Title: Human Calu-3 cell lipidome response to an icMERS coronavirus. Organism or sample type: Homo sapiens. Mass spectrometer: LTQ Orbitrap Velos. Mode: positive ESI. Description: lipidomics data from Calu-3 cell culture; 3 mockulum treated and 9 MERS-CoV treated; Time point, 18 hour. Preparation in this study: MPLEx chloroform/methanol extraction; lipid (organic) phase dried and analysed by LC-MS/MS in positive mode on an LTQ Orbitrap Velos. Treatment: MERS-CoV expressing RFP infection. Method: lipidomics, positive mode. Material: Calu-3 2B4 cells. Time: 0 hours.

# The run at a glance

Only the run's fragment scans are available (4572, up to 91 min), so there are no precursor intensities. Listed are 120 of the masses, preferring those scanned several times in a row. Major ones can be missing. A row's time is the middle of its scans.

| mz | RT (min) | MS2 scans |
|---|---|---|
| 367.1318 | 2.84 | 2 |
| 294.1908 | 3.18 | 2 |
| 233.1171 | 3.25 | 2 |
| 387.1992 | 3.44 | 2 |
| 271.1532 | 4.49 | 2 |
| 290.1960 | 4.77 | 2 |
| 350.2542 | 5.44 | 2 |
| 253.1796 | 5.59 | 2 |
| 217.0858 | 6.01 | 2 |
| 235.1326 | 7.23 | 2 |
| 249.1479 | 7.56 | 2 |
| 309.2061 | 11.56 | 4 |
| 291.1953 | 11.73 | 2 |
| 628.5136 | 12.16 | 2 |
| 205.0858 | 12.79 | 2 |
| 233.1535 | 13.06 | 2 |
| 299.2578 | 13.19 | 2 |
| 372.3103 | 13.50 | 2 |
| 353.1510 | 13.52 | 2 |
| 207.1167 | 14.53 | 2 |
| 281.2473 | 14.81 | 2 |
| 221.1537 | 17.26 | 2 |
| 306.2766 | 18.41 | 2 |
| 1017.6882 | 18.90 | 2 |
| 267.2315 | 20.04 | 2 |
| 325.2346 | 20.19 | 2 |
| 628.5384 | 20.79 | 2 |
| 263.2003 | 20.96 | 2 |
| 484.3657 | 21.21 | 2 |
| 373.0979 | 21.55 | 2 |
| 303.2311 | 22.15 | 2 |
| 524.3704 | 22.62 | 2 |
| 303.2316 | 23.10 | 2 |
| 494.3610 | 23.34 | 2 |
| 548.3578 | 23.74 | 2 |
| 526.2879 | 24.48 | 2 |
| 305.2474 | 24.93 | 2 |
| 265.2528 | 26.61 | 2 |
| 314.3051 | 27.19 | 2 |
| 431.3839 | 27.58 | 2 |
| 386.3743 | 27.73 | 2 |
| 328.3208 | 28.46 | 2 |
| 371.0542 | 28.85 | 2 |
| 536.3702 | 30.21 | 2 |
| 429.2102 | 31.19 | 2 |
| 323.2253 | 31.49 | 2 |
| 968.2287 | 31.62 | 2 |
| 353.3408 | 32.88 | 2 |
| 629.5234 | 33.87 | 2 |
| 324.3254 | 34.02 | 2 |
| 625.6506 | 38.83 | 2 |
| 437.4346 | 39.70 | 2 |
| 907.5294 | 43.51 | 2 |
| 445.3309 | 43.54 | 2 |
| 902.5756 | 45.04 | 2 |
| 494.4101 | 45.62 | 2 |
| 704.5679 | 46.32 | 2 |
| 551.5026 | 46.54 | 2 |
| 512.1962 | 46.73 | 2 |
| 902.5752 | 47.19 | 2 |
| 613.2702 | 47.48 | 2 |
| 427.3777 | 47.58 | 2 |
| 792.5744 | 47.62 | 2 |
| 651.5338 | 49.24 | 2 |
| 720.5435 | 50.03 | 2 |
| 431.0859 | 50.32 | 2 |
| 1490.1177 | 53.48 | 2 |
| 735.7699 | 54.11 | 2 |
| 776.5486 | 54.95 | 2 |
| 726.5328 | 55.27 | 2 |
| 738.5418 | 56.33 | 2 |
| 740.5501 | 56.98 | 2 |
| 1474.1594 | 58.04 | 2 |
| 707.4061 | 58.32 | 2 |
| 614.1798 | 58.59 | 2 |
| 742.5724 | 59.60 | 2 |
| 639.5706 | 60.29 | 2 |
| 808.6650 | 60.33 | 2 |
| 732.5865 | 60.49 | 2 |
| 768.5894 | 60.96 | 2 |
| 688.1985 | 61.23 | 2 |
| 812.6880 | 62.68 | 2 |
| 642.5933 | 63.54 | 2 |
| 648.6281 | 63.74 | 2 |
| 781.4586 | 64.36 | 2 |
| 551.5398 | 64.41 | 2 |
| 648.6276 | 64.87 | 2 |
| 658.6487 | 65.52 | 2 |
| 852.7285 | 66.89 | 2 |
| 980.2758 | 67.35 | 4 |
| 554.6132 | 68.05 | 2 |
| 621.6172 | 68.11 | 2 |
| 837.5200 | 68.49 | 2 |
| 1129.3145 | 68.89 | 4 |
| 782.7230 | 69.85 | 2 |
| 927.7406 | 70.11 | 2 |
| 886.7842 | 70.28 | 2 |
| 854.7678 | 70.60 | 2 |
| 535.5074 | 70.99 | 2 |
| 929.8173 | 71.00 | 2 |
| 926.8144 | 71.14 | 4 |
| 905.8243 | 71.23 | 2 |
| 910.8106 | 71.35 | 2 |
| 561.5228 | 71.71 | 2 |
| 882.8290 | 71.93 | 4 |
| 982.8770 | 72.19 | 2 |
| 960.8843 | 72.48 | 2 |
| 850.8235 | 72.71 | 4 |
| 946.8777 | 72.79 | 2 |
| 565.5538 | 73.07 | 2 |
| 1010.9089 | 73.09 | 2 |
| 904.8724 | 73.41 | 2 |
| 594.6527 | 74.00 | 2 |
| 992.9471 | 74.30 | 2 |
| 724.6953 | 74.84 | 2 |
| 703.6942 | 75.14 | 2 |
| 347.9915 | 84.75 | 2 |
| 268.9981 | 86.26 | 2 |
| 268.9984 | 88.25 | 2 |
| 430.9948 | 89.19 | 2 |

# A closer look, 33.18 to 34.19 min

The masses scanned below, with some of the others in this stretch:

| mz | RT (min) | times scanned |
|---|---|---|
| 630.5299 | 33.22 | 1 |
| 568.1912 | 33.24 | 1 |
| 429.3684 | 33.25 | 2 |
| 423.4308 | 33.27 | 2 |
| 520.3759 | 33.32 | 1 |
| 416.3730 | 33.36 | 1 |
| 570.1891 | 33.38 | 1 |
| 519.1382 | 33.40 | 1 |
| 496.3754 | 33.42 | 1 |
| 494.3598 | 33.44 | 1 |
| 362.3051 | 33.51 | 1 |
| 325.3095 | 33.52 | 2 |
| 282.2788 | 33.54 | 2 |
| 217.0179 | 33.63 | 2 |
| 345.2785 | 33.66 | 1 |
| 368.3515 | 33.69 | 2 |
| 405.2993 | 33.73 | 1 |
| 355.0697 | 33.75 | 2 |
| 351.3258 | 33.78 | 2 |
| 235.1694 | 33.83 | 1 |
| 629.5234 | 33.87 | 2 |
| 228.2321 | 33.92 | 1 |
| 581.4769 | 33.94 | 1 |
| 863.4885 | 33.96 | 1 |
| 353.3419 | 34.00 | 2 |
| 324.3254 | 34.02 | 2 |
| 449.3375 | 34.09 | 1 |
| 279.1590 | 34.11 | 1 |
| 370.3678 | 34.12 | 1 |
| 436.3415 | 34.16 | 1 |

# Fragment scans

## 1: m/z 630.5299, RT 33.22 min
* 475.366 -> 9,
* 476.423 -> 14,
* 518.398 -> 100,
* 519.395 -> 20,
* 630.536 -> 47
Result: Reads as inorganic or metal-containing ion. A better scan would help confirm this.

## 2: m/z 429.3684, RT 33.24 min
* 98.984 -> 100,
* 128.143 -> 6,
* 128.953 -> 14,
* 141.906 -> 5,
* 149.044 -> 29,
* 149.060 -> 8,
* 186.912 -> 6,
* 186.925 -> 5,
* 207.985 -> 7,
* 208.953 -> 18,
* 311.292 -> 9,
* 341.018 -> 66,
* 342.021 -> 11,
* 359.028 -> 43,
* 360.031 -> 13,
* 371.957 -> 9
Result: Reads as siloxane background ion.

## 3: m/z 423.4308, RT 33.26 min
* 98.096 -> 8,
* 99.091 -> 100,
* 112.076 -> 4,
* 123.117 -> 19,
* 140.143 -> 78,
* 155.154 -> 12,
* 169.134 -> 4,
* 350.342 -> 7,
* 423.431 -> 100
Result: Tentatively N-(2,2,6,6-tetramethylpiperidin-4-yl)octadecanamide, CCCCCCCCCCCCCCCCCC(=O)NC1CC(C)(C)NC(C)(C)C1 or a related isomer (C27H54N2O, [M+H]+).
Peak formulas, by exact mass:
423.431 precursor
350.342 C23H44NO+ (C4H11N lost)
169.134 C9H17N2O+
155.154 C9H19N2+
140.143 C9H18N+
123.117 C9H15+
112.076 C6H10NO+
99.091 C5H11N2+
98.096 C6H12N+

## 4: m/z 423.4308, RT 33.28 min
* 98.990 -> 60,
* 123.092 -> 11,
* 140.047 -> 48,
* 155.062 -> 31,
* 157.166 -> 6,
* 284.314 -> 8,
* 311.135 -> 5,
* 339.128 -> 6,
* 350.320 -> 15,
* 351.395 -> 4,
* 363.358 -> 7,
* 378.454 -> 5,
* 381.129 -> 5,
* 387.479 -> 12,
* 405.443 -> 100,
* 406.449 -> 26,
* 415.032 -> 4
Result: Ion formula probably C27H55N2O+. A better scan would help confirm this. Much of the strong signal is not assigned to this ion.

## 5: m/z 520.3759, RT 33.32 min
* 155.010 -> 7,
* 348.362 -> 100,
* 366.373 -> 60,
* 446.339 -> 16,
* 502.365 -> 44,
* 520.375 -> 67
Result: Probably LPC O-19:2, C27H54NO6P, as [M+H]+.
Peak formulas, by exact mass:
520.375 precursor
502.365 C27H53NO5P+ (H2O lost)
446.339 C24H49NO4P+ (C3H6O2 lost)
366.373 C24H48NO+
348.362 C24H46N+
155.010 C3H8O5P+

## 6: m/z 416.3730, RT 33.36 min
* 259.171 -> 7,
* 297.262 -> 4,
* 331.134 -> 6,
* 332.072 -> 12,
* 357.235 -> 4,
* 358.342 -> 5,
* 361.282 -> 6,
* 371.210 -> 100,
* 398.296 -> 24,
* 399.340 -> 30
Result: Ion formula probably C24H50NO4+. Much of the strong signal is not assigned to this ion.

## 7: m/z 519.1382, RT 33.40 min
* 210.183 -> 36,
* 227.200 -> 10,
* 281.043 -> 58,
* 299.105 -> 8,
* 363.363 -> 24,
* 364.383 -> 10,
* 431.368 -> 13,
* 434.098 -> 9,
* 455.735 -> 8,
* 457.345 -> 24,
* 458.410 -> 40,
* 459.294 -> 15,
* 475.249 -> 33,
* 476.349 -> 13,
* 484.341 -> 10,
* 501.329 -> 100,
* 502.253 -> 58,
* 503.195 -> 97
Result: Reads as siloxane background ion. A better scan would help confirm this.

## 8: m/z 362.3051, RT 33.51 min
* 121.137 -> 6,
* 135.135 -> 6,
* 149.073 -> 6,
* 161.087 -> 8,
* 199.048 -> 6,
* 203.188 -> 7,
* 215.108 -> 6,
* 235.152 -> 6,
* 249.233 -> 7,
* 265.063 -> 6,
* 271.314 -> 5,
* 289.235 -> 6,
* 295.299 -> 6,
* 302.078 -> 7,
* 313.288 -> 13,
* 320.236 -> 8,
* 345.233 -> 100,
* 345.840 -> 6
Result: Ion formula probably C23H40NO2+. Much of the strong signal is not assigned to this ion.

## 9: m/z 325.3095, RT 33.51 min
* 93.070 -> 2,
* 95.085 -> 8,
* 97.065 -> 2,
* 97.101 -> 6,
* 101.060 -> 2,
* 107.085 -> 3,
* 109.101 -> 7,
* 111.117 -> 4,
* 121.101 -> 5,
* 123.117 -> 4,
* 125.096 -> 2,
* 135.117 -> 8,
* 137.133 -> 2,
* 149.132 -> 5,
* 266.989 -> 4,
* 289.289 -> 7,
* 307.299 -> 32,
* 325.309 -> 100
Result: C21H41O2+; most likely C21H40O2 as [M+H]+. No structure assigned.
Peak formulas, by exact mass:
325.309 precursor
307.299 C21H39O+ (H2O lost)
289.289 C21H37+ (2 H2O lost)
149.132 C11H17+
137.133 C10H17+
135.117 C10H15+
125.096 C8H13O+
123.117 C9H15+
121.101 C9H13+
111.117 C8H15+
109.101 C8H13+
107.085 C8H11+
101.060 C5H9O2+
97.101 C7H13+
97.065 C6H9O+
95.085 C7H11+
93.070 C7H9+

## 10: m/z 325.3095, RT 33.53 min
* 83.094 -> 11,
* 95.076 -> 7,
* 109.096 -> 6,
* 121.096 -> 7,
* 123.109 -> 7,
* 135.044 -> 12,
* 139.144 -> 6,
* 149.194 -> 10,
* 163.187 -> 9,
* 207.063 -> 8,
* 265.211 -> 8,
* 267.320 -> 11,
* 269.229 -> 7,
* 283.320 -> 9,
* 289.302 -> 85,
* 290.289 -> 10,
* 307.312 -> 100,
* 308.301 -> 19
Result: Composition C21H41O2+; not identified further. A better scan would help confirm this.

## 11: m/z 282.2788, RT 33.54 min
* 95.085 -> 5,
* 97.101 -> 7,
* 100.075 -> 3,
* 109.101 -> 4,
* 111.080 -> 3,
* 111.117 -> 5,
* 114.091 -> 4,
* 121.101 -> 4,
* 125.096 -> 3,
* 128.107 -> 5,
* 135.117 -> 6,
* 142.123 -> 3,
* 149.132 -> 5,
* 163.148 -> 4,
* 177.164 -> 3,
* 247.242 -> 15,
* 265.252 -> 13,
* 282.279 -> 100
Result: A weak lead: FA 18:1 amide, C18H35NO, [M+H]+.
Peak formulas, by exact mass:
282.279 precursor
265.252 C18H33O+ (NH3 lost)
247.242 C18H31+ (H2O + NH3 lost)
149.132 C11H17+
142.123 C8H16NO+
135.117 C10H15+
128.107 C7H14NO+
125.096 C8H13O+
121.101 C9H13+
114.091 C6H12NO+
111.117 C8H15+
111.080 C7H11O+
109.101 C8H13+
100.075 C5H10NO+
97.101 C7H13+
95.085 C7H11+

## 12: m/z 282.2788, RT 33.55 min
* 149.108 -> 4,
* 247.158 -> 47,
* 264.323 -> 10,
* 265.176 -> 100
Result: Ion formula probably C18H36NO+. Much of the strong signal is not assigned to this ion.

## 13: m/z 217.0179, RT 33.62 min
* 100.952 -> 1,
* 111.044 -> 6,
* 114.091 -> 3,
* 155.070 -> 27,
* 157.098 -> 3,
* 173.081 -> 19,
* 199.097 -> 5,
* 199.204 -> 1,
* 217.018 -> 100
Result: Fragments with one fitting formula: 111.044 C6H7O2+.

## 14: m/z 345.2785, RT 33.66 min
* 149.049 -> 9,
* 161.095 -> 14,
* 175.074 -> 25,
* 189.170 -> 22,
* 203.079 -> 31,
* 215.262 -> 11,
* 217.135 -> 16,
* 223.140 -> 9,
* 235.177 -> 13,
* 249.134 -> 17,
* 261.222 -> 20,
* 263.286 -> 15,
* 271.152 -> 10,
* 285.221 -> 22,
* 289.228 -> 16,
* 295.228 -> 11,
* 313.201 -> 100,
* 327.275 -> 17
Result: Ion formula probably C23H37O2+.

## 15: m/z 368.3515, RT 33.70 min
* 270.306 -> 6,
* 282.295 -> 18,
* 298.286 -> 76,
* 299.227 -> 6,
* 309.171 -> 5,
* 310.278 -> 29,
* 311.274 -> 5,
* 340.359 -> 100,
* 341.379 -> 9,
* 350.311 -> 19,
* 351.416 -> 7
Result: Composition C23H46NO2+; not identified further. A better scan would help confirm this.

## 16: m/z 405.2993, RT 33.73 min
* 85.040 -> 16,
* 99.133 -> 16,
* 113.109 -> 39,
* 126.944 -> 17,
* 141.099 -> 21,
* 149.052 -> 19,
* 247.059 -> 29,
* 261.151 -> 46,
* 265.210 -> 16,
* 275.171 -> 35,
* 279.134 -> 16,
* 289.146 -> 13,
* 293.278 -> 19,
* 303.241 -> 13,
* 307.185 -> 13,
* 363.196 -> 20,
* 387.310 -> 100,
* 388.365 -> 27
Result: Ion formula probably C25H41O4+. A better scan would help confirm this. Much of the strong signal is not assigned to this ion.

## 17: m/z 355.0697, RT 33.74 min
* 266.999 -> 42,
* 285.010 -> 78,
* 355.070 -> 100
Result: Reads as siloxane background ion.

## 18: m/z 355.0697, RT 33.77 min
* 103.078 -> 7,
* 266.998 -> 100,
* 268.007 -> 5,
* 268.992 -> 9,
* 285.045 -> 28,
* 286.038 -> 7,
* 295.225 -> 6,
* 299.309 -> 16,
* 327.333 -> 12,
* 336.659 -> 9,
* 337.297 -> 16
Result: Reads as siloxane background ion. A better scan would help confirm this.

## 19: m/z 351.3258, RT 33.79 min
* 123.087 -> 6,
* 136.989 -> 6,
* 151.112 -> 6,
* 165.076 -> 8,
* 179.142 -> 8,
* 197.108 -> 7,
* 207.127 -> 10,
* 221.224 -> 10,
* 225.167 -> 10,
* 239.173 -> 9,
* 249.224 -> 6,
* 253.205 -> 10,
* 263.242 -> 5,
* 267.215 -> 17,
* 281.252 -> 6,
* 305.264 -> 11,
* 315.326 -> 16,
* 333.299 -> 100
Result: Composition C23H43O2+; not identified further. A better scan would help confirm this. Much of the strong signal is not assigned to this ion.

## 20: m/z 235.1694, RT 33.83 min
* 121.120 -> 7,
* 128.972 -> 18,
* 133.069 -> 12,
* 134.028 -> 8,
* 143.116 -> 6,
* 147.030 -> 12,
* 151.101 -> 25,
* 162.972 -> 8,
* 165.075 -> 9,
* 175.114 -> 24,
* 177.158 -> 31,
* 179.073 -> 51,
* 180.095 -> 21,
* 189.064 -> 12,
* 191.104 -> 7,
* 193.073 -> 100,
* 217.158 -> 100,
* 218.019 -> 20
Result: Ion formula probably C15H23O2+.

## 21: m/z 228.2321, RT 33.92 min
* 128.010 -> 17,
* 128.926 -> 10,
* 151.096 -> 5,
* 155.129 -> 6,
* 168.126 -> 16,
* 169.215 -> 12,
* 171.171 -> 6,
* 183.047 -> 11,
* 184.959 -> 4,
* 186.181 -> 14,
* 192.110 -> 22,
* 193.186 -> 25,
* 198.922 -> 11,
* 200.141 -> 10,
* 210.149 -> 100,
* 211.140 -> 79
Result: Ion formula probably C14H30NO+. A better scan would help confirm this.

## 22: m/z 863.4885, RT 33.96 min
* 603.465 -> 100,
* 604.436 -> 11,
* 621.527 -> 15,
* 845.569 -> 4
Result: Ion formula probably C48H72NaO12+. A better scan would help confirm this.

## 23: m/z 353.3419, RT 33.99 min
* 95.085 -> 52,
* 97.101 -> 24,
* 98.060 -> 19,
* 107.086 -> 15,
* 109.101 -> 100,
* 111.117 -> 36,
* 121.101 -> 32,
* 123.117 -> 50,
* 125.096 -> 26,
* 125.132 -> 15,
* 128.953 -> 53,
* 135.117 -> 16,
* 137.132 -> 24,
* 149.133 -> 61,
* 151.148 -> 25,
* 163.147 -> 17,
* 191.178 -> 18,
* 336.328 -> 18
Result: C23H45O2+; most likely C23H44O2 as [M+H]+. No structure assigned.
Peak formulas, by exact mass:
163.147 C12H19+
151.148 C11H19+
149.133 C11H17+
137.132 C10H17+
135.117 C10H15+
125.132 C9H17+
125.096 C8H13O+
123.117 C9H15+
121.101 C9H13+
111.117 C8H15+
109.101 C8H13+
107.086 C8H11+
97.101 C7H13+
95.085 C7H11+

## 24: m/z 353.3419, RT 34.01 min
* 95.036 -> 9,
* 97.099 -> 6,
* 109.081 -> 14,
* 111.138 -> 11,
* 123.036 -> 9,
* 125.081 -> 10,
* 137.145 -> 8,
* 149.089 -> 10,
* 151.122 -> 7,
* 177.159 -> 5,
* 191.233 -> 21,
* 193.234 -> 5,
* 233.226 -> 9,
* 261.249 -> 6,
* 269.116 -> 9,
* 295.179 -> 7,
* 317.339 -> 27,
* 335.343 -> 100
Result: Composition C23H45O2+; not identified further. A better scan would help confirm this.

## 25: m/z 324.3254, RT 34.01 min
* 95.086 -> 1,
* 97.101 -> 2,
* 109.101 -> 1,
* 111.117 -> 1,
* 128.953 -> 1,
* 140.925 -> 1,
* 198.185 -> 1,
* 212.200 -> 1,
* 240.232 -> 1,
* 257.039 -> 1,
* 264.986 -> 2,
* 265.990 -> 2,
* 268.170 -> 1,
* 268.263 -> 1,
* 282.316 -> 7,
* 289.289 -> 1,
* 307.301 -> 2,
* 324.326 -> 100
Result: Ion formula probably C21H42NO+.
Peak formulas, by exact mass:
324.326 precursor
289.289 C21H37+ (H2O + NH3 lost)
282.316 C19H40N+ (C2H2O lost)
268.263 C17H34NO+ (C4H8 lost)
240.232 C15H30NO+ (C6H12 lost)
212.200 C13H26NO+
198.185 C12H24NO+
111.117 C8H15+
109.101 C8H13+
97.101 C7H13+
95.086 C7H11+

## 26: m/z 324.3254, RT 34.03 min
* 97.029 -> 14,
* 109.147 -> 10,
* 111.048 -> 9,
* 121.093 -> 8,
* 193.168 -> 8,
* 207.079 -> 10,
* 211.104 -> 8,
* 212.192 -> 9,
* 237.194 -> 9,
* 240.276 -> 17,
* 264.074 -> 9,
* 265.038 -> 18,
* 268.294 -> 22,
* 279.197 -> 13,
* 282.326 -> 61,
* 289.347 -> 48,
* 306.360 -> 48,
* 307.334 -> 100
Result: Composition C21H42NO+; not identified further. A better scan would help confirm this.

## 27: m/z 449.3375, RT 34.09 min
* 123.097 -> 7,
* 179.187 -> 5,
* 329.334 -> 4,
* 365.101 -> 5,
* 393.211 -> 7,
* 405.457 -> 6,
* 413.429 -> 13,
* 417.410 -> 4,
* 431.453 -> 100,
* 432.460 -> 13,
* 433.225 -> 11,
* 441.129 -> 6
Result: Ion formula probably C26H45N2O4+. A better scan would help confirm this. Much of the strong signal is not assigned to this ion.

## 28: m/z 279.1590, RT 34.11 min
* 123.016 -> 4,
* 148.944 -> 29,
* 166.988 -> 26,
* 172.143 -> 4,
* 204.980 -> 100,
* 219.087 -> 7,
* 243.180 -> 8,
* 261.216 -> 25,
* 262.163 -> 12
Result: Composition C16H23O4+; not identified further. A better scan would help confirm this. Much of the strong signal is not assigned to this ion.

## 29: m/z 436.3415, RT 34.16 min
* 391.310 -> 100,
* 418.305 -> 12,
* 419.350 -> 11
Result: Ion formula probably C26H46NO4+.
Peak formulas, by exact mass:
391.310 C24H41NO3+•

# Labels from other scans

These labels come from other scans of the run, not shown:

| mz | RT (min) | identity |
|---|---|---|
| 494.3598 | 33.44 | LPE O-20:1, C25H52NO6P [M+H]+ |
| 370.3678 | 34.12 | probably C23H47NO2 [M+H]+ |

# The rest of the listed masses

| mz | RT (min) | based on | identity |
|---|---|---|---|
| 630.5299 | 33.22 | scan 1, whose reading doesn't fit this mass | unlabelled |
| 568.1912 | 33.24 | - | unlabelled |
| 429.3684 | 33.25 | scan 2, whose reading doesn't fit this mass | unlabelled |
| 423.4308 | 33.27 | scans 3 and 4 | tentatively N-(2,2,6,6-tetramethylpiperidin-4-yl)octadecanamide or an isomer, C27H54N2O [M+H]+, usually a lab contaminant |
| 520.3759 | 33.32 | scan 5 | likely LPC O-19:2, C27H54NO6P [M+H]+ |
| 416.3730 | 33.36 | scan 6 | tentatively C24H50NO4+ (the spectrum may be mixed) |
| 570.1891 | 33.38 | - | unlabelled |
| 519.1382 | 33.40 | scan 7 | probably a siloxane background ion |
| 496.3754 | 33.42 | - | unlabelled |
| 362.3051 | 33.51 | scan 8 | tentatively C23H40NO2+ (the spectrum may be mixed) |
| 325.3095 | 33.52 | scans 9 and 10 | probably C21H40O2 [M+H]+ |
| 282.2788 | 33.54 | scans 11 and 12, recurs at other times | tentatively FA 18:1 amide, C18H35NO [M+H]+, usually a lab contaminant (perhaps background, or a peak's tail) |
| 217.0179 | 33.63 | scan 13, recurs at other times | unlabelled (perhaps background, or a peak's tail) |
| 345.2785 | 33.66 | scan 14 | tentatively C23H37O2+ |
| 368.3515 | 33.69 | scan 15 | probably C23H46NO2+ |
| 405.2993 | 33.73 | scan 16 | tentatively C25H41O4+ (the spectrum may be mixed) |
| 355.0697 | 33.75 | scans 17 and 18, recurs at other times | probably a siloxane background ion (perhaps background, or a peak's tail) |
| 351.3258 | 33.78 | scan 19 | probably C23H43O2+ (the spectrum may be mixed) |
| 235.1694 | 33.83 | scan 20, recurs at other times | tentatively C15H23O2+ (perhaps background, or a peak's tail) |
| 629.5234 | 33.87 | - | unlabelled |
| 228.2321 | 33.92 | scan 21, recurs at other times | tentatively C14H30NO+ (perhaps background, or a peak's tail) |
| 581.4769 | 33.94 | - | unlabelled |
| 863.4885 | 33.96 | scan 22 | tentatively C48H72NaO12+ |
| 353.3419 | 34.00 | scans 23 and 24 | probably C23H44O2 [M+H]+ |
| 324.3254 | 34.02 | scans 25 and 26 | tentatively C21H42NO+ |
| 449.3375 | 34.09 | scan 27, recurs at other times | tentatively C26H45N2O4+ (the spectrum may be mixed) (perhaps background, or a peak's tail) |
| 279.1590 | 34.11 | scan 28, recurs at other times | probably C16H23O4+ (the spectrum may be mixed) (perhaps background, or a peak's tail) |
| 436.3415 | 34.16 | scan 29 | tentatively C26H46NO4+ |